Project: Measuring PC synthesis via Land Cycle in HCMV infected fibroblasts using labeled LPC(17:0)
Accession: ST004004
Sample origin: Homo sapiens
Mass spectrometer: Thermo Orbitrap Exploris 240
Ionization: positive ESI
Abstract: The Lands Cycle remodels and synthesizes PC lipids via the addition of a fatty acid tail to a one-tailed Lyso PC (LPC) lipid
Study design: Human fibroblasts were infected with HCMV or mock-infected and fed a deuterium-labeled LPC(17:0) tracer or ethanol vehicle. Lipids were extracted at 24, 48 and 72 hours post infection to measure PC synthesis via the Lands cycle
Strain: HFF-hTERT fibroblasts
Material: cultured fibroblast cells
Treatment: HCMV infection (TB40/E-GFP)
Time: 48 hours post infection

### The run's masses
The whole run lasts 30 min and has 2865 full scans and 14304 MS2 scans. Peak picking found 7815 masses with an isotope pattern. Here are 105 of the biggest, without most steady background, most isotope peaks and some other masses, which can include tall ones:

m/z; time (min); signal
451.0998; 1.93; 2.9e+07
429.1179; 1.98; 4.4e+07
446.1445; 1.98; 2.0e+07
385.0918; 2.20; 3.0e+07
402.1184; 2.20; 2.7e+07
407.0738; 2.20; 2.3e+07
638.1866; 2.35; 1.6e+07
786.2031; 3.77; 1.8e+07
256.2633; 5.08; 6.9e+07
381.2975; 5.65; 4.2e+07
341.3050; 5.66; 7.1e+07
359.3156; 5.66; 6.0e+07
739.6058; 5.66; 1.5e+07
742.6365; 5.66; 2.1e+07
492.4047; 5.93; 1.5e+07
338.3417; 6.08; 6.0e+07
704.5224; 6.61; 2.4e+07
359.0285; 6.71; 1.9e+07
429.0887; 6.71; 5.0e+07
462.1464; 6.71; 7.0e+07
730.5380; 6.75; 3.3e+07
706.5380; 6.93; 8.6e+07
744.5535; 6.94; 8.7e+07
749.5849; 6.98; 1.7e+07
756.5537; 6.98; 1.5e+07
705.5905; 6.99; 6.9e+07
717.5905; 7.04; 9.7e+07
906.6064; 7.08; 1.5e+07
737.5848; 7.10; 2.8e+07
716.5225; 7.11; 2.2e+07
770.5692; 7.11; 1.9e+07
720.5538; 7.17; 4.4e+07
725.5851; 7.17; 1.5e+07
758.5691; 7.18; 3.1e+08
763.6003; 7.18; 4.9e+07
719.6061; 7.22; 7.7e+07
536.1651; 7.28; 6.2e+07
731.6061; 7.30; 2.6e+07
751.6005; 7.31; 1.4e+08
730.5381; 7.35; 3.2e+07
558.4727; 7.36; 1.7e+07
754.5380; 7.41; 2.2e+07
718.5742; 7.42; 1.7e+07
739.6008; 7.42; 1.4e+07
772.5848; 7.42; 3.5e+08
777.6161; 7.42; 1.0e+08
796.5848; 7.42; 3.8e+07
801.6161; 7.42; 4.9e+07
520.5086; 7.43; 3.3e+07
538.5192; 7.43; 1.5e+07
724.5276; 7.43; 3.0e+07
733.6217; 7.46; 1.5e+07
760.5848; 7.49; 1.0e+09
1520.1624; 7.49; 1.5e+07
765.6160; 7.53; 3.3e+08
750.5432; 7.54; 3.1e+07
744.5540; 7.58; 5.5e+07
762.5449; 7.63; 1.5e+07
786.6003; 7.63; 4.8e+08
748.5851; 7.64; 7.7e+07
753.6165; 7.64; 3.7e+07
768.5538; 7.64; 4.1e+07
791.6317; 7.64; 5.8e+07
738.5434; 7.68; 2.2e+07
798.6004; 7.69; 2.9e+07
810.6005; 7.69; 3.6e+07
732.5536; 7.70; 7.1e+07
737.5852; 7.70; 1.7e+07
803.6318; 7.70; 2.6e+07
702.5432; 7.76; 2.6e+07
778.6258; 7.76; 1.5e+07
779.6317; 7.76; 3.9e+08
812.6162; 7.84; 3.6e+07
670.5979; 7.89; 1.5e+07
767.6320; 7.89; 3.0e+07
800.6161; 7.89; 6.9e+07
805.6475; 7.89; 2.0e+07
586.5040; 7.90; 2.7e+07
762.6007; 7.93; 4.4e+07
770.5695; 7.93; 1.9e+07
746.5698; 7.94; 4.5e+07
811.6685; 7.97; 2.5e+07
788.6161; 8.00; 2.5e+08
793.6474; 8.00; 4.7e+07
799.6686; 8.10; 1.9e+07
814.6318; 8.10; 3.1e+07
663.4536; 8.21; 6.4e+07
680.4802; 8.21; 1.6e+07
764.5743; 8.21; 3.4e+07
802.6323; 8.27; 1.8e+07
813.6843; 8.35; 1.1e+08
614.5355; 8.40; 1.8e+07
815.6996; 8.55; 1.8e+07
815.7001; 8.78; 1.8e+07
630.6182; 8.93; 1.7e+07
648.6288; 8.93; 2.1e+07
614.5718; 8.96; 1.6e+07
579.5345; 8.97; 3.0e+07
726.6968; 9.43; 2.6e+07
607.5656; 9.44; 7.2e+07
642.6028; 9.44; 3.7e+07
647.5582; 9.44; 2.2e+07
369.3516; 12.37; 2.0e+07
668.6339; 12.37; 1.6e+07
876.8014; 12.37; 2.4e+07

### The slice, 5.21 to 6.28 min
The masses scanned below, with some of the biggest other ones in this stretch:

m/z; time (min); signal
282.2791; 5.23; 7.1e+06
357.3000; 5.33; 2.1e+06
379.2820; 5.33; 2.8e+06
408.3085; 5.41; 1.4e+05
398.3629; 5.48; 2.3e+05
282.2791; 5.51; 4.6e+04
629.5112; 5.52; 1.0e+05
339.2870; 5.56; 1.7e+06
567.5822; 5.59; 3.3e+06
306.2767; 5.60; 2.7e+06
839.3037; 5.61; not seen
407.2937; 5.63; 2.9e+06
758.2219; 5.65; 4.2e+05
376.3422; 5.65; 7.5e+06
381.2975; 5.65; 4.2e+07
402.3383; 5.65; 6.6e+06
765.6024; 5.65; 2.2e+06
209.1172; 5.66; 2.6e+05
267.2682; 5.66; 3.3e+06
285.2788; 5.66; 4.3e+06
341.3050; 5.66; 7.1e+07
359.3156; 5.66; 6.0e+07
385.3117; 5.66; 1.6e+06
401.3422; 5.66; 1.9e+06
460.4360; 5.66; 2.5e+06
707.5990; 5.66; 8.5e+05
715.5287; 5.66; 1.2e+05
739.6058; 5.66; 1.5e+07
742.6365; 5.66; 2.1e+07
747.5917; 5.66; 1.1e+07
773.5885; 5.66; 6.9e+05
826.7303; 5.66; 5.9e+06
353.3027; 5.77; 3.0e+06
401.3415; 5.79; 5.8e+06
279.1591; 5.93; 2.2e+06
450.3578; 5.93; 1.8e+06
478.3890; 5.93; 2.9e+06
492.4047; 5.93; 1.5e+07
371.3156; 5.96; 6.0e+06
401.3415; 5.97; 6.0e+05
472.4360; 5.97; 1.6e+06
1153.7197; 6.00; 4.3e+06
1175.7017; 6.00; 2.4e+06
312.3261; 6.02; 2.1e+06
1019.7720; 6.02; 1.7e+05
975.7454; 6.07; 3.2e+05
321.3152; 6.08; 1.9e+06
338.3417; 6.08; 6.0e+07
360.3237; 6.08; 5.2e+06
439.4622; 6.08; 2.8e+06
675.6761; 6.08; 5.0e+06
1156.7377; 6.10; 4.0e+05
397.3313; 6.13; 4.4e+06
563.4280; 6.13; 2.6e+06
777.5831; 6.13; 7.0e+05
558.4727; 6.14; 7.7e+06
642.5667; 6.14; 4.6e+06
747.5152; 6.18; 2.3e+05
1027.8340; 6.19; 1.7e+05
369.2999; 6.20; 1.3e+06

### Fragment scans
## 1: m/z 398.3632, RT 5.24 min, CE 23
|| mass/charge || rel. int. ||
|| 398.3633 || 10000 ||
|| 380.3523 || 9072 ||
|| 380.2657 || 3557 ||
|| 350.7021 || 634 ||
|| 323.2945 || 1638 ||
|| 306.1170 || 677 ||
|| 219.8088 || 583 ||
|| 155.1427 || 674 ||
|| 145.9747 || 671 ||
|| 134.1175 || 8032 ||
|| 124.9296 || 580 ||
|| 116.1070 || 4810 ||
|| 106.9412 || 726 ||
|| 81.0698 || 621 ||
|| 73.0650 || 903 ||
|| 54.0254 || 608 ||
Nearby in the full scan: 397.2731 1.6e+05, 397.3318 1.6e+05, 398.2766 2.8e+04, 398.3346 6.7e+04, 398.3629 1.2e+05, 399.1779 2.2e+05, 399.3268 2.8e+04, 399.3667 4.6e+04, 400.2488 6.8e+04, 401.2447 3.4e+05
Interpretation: A weak lead: FA 18:1 amide of diisopropanolamine, C24H47NO3, [M+H]+.
Peaks: m/z 73.0650 C4H9O+; m/z 81.0698 C6H9+; m/z 116.1070 C6H14NO+; m/z 134.1175 C6H16NO2+; m/z 155.1427 C10H19O+; m/z 323.2945 C21H39O2+; m/z 380.3523 C24H46NO2+; m/z 398.3633 C24H48NO3+ (precursor)

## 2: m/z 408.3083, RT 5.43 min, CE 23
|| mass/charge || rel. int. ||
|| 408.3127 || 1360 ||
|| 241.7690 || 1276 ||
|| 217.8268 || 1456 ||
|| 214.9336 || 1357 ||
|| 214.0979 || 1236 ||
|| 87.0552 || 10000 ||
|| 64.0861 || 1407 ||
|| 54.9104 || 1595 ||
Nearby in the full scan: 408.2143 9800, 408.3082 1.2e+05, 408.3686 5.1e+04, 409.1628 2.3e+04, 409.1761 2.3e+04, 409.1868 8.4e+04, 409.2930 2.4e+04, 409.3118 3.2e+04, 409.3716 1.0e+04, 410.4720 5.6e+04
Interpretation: No annotation.

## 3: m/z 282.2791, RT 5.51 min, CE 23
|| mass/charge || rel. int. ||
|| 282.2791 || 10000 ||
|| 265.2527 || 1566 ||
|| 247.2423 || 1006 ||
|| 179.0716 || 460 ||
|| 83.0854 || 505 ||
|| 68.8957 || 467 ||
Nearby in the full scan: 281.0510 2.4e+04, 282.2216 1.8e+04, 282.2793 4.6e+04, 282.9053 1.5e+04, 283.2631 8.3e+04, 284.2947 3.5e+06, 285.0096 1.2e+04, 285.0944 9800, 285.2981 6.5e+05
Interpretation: The ion is C18H36NO+.
Peaks: m/z 83.0854 C6H11+; m/z 247.2423 C18H31+; m/z 265.2527 C18H33O+; m/z 282.2791 C18H36NO+ (precursor)

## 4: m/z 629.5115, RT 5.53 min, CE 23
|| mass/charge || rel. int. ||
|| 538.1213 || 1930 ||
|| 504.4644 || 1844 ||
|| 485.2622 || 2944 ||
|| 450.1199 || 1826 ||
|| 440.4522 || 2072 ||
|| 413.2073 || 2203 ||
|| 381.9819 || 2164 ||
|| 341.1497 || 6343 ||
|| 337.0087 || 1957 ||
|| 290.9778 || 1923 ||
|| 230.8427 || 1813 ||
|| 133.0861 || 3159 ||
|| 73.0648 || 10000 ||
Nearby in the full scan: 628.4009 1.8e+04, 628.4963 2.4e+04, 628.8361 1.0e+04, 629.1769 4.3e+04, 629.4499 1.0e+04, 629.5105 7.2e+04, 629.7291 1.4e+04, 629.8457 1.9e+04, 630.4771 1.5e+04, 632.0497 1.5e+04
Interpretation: Unknown. The spectrum may be mixed.

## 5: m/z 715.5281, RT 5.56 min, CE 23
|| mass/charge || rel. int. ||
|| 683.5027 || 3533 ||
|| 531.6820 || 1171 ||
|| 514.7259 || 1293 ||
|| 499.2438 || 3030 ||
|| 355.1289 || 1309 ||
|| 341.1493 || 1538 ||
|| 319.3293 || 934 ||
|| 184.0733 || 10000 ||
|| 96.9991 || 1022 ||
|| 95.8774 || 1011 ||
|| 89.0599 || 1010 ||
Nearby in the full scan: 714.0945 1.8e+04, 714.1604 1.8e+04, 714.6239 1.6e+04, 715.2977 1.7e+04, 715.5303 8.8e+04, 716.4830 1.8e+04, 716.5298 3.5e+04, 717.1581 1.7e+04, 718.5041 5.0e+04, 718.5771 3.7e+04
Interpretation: Losses from the precursor: CH4O to 683.5027.

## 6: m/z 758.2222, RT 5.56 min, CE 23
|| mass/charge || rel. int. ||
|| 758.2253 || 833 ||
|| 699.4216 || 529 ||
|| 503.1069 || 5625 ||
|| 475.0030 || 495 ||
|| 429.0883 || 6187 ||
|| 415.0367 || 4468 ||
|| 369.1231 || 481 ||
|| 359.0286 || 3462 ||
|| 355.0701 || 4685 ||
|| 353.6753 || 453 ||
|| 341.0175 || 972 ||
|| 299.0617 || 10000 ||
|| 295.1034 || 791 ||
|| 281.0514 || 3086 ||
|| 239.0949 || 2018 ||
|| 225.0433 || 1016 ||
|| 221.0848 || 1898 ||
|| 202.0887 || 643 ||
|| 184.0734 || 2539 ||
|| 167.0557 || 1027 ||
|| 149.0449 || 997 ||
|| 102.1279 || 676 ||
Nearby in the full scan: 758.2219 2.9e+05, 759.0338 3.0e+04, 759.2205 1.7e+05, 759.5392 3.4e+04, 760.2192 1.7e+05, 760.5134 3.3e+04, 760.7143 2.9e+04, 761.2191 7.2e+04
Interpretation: Unknown.

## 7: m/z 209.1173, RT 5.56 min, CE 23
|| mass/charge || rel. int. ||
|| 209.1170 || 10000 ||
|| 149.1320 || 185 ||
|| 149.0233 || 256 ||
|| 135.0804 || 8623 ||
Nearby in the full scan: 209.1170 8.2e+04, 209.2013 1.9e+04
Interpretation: The ion is C12H17O3+.
Peaks: m/z 135.0804 C9H11O+; m/z 209.1170 C12H17O3+ (precursor)

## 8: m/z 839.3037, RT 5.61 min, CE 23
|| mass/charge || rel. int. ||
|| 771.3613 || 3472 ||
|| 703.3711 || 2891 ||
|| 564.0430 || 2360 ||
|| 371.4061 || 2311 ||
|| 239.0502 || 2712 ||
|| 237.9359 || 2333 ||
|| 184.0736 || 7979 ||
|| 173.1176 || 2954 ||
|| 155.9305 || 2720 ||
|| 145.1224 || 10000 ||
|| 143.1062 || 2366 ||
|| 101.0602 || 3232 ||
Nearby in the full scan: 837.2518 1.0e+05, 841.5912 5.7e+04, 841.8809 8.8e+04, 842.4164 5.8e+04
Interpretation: Unassigned.

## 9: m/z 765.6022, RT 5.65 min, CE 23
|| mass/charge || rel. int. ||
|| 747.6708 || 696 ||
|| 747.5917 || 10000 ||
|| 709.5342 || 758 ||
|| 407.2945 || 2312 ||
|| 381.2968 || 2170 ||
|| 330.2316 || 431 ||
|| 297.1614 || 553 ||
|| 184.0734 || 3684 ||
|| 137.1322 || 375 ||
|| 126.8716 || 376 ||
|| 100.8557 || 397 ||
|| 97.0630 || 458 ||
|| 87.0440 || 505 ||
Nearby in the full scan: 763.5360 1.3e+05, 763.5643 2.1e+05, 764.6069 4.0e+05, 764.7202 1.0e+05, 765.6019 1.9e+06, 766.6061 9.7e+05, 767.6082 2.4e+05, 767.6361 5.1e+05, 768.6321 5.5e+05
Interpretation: Losses from the precursor: H2O to 747.5917.

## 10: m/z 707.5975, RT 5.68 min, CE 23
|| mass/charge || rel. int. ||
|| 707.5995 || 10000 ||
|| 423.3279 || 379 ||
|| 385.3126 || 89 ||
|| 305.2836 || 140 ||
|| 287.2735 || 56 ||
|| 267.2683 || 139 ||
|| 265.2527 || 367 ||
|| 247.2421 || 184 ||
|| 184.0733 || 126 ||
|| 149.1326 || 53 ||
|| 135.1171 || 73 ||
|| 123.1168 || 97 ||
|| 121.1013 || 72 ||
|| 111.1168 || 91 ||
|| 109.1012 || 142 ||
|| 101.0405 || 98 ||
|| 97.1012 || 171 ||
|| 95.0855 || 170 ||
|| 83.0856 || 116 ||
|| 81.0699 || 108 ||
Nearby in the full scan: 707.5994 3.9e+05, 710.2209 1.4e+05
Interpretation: Unknown.

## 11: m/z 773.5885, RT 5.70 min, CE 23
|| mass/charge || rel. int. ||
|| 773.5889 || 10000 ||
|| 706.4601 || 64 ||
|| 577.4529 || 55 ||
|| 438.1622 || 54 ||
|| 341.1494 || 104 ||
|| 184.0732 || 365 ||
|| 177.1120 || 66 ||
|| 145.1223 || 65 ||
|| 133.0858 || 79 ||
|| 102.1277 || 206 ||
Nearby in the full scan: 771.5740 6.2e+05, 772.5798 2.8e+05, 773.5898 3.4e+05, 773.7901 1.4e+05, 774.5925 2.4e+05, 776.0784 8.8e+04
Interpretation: Tentative composition C43H83NO8P+.

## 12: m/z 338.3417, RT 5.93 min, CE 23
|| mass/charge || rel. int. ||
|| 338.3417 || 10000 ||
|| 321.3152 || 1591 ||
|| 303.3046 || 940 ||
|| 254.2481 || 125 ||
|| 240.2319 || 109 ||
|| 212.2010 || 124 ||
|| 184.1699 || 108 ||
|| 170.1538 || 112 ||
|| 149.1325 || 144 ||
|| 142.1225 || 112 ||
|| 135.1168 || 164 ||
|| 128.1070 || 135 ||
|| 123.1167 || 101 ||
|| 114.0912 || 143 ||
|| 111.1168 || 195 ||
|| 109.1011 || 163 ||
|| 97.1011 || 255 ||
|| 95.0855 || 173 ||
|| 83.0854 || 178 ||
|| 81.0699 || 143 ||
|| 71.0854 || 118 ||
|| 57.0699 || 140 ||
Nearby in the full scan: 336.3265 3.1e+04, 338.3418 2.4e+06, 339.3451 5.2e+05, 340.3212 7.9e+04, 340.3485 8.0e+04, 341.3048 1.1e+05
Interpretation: The ion is C22H44NO+. Likely class: Fatty Acyls.
Peaks: m/z 57.0699 C4H9+; m/z 71.0854 C5H11+; m/z 81.0699 C6H9+; m/z 83.0854 C6H11+; m/z 95.0855 C7H11+; m/z 97.1011 C7H13+; m/z 109.1011 C8H13+; m/z 111.1168 C8H15+; m/z 114.0912 C6H12NO+; m/z 123.1167 C9H15+; m/z 128.1070 C7H14NO+; m/z 135.1168 C10H15+; m/z 142.1225 C8H16NO+; m/z 149.1325 C11H17+; m/z 170.1538 C10H20NO+; m/z 184.1699 C11H22NO+; m/z 212.2010 C13H26NO+; m/z 240.2319 C15H30NO+; m/z 254.2481 C16H32NO+; m/z 303.3046 C22H39+; m/z 321.3152 C22H41O+; m/z 338.3417 C22H44NO+ (precursor)

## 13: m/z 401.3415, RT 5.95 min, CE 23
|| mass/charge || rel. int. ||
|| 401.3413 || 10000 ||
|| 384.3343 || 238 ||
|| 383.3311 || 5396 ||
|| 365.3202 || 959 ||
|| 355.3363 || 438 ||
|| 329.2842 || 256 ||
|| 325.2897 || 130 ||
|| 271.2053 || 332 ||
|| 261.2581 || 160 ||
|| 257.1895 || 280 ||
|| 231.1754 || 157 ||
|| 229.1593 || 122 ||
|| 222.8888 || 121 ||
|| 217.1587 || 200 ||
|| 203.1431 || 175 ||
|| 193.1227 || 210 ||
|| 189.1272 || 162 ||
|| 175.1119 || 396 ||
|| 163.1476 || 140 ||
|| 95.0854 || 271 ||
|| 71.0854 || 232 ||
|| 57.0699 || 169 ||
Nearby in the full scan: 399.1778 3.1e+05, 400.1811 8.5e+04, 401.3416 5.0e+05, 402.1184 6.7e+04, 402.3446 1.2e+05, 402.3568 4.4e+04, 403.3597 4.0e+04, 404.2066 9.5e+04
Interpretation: The ion is C27H45O2+. Likely class: Steroids and steroid derivatives.
Peaks: m/z 71.0854 C5H11+; m/z 95.0854 C7H11+; m/z 175.1119 C12H15O+; m/z 257.1895 C18H25O+; m/z 271.2053 C19H27O+; m/z 329.2842 C23H37O+; m/z 355.3363 C26H43+; m/z 365.3202 C27H41+; m/z 383.3311 C27H43O+; m/z 401.3413 C27H45O2+ (precursor)

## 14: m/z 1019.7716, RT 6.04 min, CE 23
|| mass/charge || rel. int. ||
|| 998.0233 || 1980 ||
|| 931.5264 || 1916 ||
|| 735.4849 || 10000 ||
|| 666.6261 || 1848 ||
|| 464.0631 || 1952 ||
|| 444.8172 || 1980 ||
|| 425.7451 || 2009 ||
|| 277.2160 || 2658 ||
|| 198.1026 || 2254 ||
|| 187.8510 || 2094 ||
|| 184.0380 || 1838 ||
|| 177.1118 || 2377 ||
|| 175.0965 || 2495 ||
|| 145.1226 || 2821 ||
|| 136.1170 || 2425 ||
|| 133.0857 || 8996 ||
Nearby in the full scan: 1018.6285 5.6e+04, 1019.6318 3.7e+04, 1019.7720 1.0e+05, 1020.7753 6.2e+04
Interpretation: No confident match or formula.

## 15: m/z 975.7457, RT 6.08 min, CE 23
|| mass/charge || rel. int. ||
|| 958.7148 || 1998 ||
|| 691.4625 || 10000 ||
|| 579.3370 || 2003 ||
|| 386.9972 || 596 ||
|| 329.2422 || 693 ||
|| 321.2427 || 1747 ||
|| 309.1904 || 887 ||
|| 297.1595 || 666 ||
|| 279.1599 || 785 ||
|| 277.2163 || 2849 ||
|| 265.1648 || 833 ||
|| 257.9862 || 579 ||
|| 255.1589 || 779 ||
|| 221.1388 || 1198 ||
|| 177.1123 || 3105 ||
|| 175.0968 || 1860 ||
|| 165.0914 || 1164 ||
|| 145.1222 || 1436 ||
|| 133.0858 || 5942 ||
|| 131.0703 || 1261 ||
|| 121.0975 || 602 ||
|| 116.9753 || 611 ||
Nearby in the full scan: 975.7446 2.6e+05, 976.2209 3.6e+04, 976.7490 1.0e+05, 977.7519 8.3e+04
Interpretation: Unknown.

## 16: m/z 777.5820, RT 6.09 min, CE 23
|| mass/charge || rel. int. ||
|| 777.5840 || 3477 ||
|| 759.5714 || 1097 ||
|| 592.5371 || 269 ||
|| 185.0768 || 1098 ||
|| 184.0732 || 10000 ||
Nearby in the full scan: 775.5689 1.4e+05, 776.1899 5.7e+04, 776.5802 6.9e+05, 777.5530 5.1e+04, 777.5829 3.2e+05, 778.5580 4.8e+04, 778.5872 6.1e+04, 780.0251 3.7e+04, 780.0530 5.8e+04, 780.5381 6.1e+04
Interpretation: A weak lead: PC 34:1;O, C42H82NO9P, [M+H]+. The selected precursor is its M+1 isotope peak.

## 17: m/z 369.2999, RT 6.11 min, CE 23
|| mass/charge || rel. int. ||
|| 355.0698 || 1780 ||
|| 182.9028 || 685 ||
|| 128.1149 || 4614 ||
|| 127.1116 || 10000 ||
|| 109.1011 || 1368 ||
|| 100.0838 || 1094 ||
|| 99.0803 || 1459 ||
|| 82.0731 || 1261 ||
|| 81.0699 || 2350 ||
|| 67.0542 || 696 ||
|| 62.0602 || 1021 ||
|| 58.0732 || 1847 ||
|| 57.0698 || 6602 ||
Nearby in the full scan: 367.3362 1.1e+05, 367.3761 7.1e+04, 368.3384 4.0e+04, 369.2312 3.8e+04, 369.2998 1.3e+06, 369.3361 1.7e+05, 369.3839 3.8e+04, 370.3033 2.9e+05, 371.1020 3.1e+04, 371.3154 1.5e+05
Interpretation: The ion is C22H41O4+. Likely class: Fatty Acyls.
Peaks: m/z 57.0698 C4H9+; m/z 67.0542 C5H7+; m/z 81.0699 C6H9+; m/z 99.0803 C6H11O+; m/z 109.1011 C8H13+; m/z 127.1116 C8H15O+

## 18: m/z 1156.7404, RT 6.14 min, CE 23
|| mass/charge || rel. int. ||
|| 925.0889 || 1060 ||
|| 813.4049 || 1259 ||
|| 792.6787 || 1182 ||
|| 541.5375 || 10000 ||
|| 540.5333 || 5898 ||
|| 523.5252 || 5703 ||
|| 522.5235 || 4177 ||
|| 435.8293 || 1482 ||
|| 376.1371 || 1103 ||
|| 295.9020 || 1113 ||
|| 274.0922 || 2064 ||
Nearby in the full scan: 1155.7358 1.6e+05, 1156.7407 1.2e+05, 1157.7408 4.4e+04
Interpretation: The ion is C57H107N2O21+. The selected precursor is its M+1 isotope peak.

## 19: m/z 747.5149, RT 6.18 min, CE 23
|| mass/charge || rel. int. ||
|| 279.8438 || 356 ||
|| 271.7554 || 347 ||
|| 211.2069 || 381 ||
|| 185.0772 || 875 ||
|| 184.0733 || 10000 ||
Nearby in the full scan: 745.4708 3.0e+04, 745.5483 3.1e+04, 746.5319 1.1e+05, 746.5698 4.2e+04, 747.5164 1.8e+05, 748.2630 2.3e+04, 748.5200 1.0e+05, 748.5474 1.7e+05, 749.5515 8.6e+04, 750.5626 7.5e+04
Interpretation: Candidate ion formulas, none certain: C42H71N2O9+ 0.34.

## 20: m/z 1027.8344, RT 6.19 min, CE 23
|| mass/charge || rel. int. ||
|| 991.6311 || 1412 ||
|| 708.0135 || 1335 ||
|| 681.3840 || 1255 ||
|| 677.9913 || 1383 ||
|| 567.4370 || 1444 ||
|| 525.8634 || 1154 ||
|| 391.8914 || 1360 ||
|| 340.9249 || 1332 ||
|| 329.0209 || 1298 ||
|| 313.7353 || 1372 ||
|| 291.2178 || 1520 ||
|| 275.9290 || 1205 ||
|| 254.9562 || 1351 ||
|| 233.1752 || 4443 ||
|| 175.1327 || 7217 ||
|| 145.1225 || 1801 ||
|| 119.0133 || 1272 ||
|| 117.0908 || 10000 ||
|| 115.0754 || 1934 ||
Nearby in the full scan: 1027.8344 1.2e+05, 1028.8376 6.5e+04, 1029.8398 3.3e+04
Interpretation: Unassigned.

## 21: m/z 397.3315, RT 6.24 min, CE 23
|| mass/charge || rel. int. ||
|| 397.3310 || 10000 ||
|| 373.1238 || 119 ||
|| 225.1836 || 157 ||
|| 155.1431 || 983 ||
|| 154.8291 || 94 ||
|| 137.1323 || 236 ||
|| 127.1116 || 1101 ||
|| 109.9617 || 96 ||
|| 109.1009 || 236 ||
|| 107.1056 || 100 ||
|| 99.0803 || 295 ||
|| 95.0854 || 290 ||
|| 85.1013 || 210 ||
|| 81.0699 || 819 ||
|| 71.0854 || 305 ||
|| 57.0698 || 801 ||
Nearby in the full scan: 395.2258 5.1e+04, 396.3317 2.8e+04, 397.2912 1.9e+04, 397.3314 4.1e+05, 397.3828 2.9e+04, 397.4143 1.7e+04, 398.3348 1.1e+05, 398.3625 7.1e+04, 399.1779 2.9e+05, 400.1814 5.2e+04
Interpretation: The ion is C24H45O4+. Likely class: Fatty Acyls.
Peaks: m/z 57.0698 C4H9+; m/z 71.0854 C5H11+; m/z 81.0699 C6H9+; m/z 85.1013 C6H13+; m/z 95.0854 C7H11+; m/z 99.0803 C6H11O+; m/z 109.1009 C8H13+; m/z 127.1116 C8H15O+; m/z 137.1323 C10H17+; m/z 155.1431 C10H19O+; m/z 397.3310 C24H45O4+ (precursor)

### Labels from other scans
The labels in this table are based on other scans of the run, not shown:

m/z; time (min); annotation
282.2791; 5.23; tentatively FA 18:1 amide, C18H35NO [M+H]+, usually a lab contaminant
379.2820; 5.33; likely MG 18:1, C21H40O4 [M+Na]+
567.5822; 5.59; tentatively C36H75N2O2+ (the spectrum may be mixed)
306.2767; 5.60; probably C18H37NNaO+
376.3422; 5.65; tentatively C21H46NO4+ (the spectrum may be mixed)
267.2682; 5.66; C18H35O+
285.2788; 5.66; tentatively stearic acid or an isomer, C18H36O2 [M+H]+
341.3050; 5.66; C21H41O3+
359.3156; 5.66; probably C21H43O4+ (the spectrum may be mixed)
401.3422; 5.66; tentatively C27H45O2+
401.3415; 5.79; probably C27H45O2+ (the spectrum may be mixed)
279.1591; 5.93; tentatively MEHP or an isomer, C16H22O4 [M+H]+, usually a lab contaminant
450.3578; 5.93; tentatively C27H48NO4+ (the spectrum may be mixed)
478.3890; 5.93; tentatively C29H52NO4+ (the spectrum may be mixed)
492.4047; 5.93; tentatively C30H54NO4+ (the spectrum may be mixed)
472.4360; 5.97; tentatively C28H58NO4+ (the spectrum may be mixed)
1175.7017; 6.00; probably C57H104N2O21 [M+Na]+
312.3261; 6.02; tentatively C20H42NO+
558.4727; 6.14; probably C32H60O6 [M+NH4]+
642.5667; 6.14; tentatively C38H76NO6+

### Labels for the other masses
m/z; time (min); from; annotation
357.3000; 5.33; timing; probably [M+H]+ of the molecule that gives 379.2820 (likely MG 18:1)
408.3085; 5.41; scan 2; unknown
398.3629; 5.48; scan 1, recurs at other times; tentatively FA 18:1 amide of diisopropanolamine, C24H47NO3 [M+H]+, usually a lab contaminant (perhaps background, or a peak's tail)
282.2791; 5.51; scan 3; C18H36NO+
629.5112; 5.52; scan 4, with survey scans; probably an isotope peak of 629.1763
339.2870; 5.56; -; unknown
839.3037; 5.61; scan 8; unknown
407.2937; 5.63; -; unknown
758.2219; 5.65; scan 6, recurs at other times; unknown (perhaps background, or a peak's tail)
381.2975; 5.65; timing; probably [M+Na]+ of the molecule that gives 359.3156 (C21H42O4)
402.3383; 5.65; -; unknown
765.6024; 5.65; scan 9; unknown
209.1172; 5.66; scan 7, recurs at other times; C12H17O3+ (perhaps background, or a peak's tail)
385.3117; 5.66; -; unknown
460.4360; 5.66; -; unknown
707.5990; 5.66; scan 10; unknown
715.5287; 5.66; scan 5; unknown
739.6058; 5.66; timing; probably [2M+Na]+ of the molecule that gives 359.3156 (C21H42O4)
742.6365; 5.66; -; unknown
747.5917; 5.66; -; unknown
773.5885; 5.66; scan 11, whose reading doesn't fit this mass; unknown
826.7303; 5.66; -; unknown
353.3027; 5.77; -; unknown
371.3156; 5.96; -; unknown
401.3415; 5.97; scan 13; C27H45O2+
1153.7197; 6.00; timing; probably [M+H]+ of the molecule that gives 1175.7017 (C57H104N2O21)
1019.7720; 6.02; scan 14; unknown
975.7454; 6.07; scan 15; unknown
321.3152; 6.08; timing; probably [M+H-NH3]+ of the molecule that gives 338.3417 (C22H43NO)
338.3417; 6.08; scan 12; C22H44NO+, which with 360.3237, 675.6761 and 321.3152 fits [M+H]+ of C22H43NO
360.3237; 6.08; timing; probably [M+Na]+ of the molecule that gives 338.3417 (C22H43NO)
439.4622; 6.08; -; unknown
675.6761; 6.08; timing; probably [2M+H]+ of the molecule that gives 338.3417 (C22H43NO)
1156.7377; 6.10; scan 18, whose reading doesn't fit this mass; unknown
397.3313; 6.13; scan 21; C24H45O4+
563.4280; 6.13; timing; probably [M+Na]+ of the molecule that gives 558.4727 (C32H60O6)
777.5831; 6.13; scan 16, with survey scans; probably an isotope peak of 776.5800
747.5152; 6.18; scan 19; unknown
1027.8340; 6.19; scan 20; unknown
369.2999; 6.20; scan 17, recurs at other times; C22H41O4+ (perhaps background, or a peak's tail)

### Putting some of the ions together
- At 5.33 min, 2 masses probably come from one molecule, likely MG 18:1 (C21H40O4): 379.2820 [M+Na]+ and 357.3000 [M+H]+.
- At 5.66 min, 3 masses probably come from one molecule, C21H42O4: 359.3156 [M+H]+, 381.2975 [M+Na]+ and 739.6058 [2M+Na]+.
- At 6.00 min, 2 masses probably come from one molecule, C57H104N2O21: 1175.7017 [M+Na]+ and 1153.7197 [M+H]+.
- At 6.08 min, 4 masses probably come from one molecule, C22H43NO: 338.3417 [M+H]+, 360.3237 [M+Na]+, 675.6761 [2M+H]+ and 321.3152 [M+H-NH3]+.
- At 6.14 min, 2 masses probably come from one molecule, C32H60O6: 558.4727 [M+NH4]+ and 563.4280 [M+Na]+.